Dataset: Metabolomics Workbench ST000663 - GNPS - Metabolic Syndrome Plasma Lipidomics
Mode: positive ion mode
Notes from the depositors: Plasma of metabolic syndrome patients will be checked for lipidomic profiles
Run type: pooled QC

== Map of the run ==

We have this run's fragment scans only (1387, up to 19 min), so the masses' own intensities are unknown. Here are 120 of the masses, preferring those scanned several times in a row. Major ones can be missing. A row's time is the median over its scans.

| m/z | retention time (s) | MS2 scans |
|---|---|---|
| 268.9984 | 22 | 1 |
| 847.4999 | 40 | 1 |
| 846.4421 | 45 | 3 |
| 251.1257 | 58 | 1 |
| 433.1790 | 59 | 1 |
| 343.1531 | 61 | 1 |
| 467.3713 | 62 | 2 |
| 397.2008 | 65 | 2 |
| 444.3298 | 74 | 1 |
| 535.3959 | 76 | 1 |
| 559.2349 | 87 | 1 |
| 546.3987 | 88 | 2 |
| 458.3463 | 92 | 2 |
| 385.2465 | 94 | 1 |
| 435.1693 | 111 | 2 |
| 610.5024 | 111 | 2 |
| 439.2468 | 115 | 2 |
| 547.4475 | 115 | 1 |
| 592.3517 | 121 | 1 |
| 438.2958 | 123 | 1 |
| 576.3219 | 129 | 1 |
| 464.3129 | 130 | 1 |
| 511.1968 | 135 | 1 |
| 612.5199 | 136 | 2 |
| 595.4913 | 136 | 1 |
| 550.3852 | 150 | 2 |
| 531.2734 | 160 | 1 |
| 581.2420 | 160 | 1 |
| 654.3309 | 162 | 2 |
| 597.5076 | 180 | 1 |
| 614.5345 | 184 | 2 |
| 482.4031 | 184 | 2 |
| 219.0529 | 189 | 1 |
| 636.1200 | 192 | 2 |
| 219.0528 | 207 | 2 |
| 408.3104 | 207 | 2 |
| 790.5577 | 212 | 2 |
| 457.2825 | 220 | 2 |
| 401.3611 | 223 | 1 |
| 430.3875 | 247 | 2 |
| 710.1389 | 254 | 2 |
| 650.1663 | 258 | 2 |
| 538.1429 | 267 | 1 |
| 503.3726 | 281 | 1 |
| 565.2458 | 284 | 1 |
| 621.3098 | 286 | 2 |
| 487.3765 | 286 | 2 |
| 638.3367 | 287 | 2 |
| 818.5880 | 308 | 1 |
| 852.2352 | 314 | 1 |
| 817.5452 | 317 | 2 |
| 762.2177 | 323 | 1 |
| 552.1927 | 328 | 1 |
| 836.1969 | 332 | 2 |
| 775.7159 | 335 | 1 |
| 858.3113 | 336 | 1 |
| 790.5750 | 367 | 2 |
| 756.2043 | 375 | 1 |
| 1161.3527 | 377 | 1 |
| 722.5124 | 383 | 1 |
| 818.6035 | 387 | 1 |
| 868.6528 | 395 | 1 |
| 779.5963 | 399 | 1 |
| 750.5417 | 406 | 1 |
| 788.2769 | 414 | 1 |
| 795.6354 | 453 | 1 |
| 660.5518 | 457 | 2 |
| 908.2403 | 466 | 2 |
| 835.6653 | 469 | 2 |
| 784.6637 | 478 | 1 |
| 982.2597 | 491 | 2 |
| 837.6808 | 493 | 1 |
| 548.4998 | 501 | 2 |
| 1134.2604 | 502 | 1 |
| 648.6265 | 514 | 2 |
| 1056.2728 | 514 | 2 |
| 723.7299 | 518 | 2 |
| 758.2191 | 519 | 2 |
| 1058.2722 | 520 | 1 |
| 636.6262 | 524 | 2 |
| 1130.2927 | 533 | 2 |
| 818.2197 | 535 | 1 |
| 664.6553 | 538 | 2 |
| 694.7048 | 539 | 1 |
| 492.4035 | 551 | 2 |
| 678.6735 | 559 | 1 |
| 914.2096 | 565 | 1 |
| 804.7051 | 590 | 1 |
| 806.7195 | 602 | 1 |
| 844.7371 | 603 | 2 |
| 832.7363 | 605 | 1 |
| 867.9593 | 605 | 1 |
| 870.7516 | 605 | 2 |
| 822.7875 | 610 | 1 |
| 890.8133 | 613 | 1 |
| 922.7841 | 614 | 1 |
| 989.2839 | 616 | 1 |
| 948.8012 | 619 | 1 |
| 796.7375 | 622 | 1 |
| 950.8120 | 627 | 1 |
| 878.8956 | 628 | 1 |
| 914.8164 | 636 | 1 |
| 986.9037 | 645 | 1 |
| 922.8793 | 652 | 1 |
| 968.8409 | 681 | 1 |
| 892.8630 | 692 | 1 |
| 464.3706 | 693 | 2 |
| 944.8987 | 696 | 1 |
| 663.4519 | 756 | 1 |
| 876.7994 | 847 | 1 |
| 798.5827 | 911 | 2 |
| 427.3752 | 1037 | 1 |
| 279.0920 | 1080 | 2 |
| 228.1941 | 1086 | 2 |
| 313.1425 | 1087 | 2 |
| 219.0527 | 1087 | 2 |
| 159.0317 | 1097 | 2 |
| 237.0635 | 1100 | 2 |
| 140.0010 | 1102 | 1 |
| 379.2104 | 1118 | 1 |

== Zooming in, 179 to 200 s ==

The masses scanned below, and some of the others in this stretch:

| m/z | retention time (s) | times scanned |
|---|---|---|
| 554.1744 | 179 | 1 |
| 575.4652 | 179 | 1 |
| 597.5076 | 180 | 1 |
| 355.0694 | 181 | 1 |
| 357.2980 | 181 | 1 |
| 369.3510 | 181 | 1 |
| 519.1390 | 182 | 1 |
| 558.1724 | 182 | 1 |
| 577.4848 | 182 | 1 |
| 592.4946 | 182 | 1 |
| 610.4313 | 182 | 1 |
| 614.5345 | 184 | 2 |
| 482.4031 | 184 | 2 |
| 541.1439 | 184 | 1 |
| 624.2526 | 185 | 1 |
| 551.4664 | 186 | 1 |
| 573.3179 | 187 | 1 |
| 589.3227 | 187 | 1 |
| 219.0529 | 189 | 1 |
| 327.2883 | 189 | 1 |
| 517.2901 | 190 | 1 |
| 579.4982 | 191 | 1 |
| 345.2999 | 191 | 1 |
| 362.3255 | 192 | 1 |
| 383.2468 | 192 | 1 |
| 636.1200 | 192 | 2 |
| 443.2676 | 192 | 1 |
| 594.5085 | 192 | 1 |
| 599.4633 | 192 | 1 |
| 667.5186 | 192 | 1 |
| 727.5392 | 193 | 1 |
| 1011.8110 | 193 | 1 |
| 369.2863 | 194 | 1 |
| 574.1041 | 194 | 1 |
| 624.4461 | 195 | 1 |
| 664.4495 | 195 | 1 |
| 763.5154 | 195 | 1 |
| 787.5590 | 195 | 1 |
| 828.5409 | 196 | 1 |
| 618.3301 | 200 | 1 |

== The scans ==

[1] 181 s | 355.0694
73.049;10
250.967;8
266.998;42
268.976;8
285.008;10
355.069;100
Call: Reads as siloxane background ion. (p = 0.95)

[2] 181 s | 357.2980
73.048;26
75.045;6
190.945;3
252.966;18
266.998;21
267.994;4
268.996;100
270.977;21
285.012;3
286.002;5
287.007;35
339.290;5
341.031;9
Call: The ion is C21H41O4+. This scan alone may not settle the call.

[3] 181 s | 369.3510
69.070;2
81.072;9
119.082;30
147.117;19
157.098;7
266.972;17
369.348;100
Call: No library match. Formula: undetermined. Small ions: 147.117 C11H15+, 69.070 C5H9+.

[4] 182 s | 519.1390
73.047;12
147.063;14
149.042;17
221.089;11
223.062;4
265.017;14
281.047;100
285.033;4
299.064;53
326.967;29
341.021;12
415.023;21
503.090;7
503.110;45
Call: Reads as siloxane background ion. This scan alone may not settle the call. (p = 0.93)

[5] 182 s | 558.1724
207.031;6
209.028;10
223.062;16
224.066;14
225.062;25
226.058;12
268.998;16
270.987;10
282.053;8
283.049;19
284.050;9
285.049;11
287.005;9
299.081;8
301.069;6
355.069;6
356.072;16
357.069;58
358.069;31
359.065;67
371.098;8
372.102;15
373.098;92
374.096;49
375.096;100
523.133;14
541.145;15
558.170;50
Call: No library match. Ranked ion formulas (unconfirmed): C23H32N3O11S+, score 0.13. Precursor loses NH3 to 541.145.

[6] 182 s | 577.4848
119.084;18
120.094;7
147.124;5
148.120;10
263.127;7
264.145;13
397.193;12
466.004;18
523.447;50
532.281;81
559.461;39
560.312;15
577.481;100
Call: Ion formula probably C36H65O5+. This scan alone may not settle the call.

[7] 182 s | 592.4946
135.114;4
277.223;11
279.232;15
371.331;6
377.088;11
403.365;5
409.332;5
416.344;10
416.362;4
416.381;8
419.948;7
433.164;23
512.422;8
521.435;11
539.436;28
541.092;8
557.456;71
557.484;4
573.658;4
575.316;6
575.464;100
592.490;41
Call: Ion C36H66NO5+, likely [M+NH4]+ of C36H62O5; structure open. (p = 0.73).
Peak assignments:
  m/z 592.490 precursor
  m/z 575.464 C36H63O5+ (NH3 lost)
  m/z 557.456 C36H61O4+ (H2O + NH3 lost)
  m/z 521.435 C36H57O2+
  m/z 409.332 C25H45O4+ (C11H21NO lost)
  m/z 371.331 C26H43O+
  m/z 279.232 C18H31O2+

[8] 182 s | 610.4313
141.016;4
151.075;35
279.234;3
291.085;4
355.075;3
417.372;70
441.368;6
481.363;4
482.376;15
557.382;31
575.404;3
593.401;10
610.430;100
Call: Ion C34H60NO8+, likely [M+NH4]+ of C34H56O8; structure open. (p = 0.99).
Chance of each structure for C34H56O8 [M+NH4]+:
  Cc1c(OC2OC(C(=O)O)C(O)C(O)C2O)cc2c(c1C)OC(C)(CCCC(C)CCCC(C)CCCC(C)C)CC2 (in silico) (19%)
  something else (81%)
Peak assignments:
  m/z 610.430 precursor
  m/z 593.401 C34H57O8+ (NH3 lost)
  m/z 557.382 C34H53O6+ (2 H2O + NH3 lost)
  m/z 482.376 C32H50O3+•
  m/z 417.372 C28H49O2+ (C6H11NO6 lost)
  m/z 291.085 C15H15O6+
  m/z 151.075 C9H11O2+

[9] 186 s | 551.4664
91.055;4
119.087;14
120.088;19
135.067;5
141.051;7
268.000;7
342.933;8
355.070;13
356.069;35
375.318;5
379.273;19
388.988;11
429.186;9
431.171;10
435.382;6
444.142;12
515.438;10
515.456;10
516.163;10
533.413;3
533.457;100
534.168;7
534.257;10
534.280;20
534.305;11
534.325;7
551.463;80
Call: Ion formula probably C34H63O5+. This scan alone may not settle the call.

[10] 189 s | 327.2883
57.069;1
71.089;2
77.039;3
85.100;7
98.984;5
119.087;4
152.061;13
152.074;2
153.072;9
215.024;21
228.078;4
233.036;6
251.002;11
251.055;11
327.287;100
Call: Ion formula probably C20H39O3+. This scan alone may not settle the call.

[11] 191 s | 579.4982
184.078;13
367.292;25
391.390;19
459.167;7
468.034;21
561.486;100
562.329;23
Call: Ion formula probably C36H67O5+.

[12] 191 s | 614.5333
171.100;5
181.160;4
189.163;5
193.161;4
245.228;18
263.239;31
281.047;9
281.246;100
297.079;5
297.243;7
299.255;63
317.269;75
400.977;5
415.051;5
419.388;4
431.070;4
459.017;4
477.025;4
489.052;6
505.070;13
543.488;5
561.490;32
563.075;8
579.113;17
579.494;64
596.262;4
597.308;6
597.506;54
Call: The ion is C36H72NO6+. (p = 0.95).
Peak assignments:
  m/z 597.506 C36H69O6+ (NH3 lost)
  m/z 579.494 C36H67O5+ (H2O + NH3 lost)
  m/z 561.490 C36H65O4+ (2 H2O + NH3 lost)
  m/z 317.269 C18H37O4+
  m/z 297.243 C18H33O3+
  m/z 281.246 C18H33O2+
  m/z 189.163 C14H21+

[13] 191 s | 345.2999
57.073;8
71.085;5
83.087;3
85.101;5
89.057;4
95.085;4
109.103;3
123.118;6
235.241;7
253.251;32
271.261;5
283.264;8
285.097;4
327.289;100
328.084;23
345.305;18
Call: The ion is C20H41O4+. (p = 1.00).
Peak assignments:
  m/z 327.289 C20H39O3+ (H2O lost)
  m/z 283.264 C18H35O2+ (C2H6O2 lost)
  m/z 271.261 C17H35O2+ (C3H6O2 lost)
  m/z 253.251 C17H33O+ (C3H8O3 lost)
  m/z 235.241 C17H31+
  m/z 123.118 C9H15+
  m/z 95.085 C7H11+
  m/z 85.101 C6H13+
  m/z 71.085 C5H11+

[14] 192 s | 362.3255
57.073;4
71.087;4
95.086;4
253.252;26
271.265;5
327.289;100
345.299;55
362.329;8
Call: Likely the lipid MG 17:0 (C20H40O4, [M+NH4]+). (p = 0.83).
Peak assignments:
  m/z 362.329 precursor
  m/z 345.299 C20H41O4+ (NH3 lost)
  m/z 327.289 C20H39O3+ (H2O + NH3 lost)
  m/z 253.252 C17H33O+

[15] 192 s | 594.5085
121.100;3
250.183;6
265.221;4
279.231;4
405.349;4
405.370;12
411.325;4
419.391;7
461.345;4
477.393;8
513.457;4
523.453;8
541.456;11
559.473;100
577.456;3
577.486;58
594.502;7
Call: Ion C36H68NO5+, likely [M+NH4]+ of C36H64O5; structure open. (p = 0.85).
Peak assignments:
  m/z 594.502 precursor
  m/z 577.486 C36H65O5+ (NH3 lost)
  m/z 559.473 C36H63O4+ (H2O + NH3 lost)
  m/z 523.453 C36H59O2+
  m/z 477.393 C30H53O4+ (C6H15NO lost)
  m/z 405.370 C27H49O2+ (C9H19NO3 lost)
  m/z 279.231 C18H31O2+

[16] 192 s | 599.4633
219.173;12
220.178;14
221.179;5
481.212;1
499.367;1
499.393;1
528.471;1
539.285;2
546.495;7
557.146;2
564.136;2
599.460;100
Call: Appears at about the same time as scan 15, and the two masses fit one molecule, C36H64O5, as [M+NH4]+ there and [M+Na]+ here. That would make the ion C36H64NaO5+.

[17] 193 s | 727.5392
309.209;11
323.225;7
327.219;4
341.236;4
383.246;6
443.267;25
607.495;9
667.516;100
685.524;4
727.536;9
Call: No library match. Ranked ion formulas (unconfirmed): C40H76N2O7P+, score 0.09. Precursor loses C2H4O2 to 667.516.

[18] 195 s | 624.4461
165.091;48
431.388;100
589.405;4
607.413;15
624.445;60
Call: Ion C35H62NO8+, likely [M+NH4]+ of C35H58O8; structure open. (p = 1.00).
Chance of each structure for C35H58O8 [M+NH4]+:
  Cc1c(C)c2c(c(C)c1OC1OC(C(=O)O)C(O)C(O)C1O)CCC(C)(CCCC(C)CCCC(C)CCCC(C)C)O2 (in silico) (23%)
  something else (77%)
Peak assignments:
  m/z 624.445 precursor
  m/z 431.388 C29H51O2+ (C6H11NO6 lost)
  m/z 165.091 C10H13O2+

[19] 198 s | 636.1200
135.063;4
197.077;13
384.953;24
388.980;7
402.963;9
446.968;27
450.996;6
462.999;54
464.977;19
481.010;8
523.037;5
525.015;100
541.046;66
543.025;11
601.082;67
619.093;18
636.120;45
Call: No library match. Formula: undetermined. Precursor loses NH3 to 619.093, H2O + NH3 to 601.082.

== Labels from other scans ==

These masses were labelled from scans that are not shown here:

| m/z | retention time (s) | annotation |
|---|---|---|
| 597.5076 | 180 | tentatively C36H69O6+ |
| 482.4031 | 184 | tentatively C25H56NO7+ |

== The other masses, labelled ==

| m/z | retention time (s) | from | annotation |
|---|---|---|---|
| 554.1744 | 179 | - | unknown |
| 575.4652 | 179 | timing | probably [M+H]+ of the molecule that gives 592.4946 (C36H62O5) |
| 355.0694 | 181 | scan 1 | probably a siloxane background ion |
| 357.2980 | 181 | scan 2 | probably C21H41O4+ |
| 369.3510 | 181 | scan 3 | unknown |
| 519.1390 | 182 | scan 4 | probably a siloxane background ion |
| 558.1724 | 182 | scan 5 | unknown |
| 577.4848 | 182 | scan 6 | tentatively C36H65O5+ |
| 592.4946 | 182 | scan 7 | probably C36H62O5 [M+NH4]+ |
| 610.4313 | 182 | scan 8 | probably C34H56O8 [M+NH4]+ |
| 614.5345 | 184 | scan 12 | C36H72NO6+ |
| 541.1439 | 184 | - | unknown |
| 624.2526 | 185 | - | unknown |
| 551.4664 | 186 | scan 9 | tentatively C34H63O5+ |
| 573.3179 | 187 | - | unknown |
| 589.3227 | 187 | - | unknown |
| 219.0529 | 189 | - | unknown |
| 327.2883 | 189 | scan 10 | tentatively C20H39O3+ |
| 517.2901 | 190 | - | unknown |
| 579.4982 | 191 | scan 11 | tentatively C36H67O5+ |
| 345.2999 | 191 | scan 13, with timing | probably [M+H]+ of the molecule that gives 362.3255 (likely MG 17:0) |
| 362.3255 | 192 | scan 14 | likely MG 17:0, C20H40O4 [M+NH4]+ |
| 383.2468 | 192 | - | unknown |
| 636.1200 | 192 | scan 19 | unknown |
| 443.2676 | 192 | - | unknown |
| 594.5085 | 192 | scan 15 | probably C36H64O5 [M+NH4]+ |
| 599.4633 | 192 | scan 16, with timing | probably [M+Na]+ of the molecule that gives 594.5085 (C36H64O5) |
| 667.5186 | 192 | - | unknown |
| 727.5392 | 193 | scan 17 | unknown |
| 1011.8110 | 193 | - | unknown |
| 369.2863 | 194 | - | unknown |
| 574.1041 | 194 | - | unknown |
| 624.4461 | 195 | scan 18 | probably C35H58O8 [M+NH4]+ |
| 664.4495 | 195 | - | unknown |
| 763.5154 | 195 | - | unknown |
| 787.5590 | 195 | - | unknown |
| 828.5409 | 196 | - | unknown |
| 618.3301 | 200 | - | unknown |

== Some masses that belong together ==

- At 182 s, 2 masses probably come from one molecule, C36H62O5: 592.4946 [M+NH4]+ and 575.4652 [M+H]+.
- At 192 s, 2 masses probably come from one molecule, likely MG 17:0 (C20H40O4): 362.3255 [M+NH4]+ and 345.2999 [M+H]+.
- At 192 s, 2 masses probably come from one molecule, C36H64O5: 594.5085 [M+NH4]+ and 599.4633 [M+Na]+.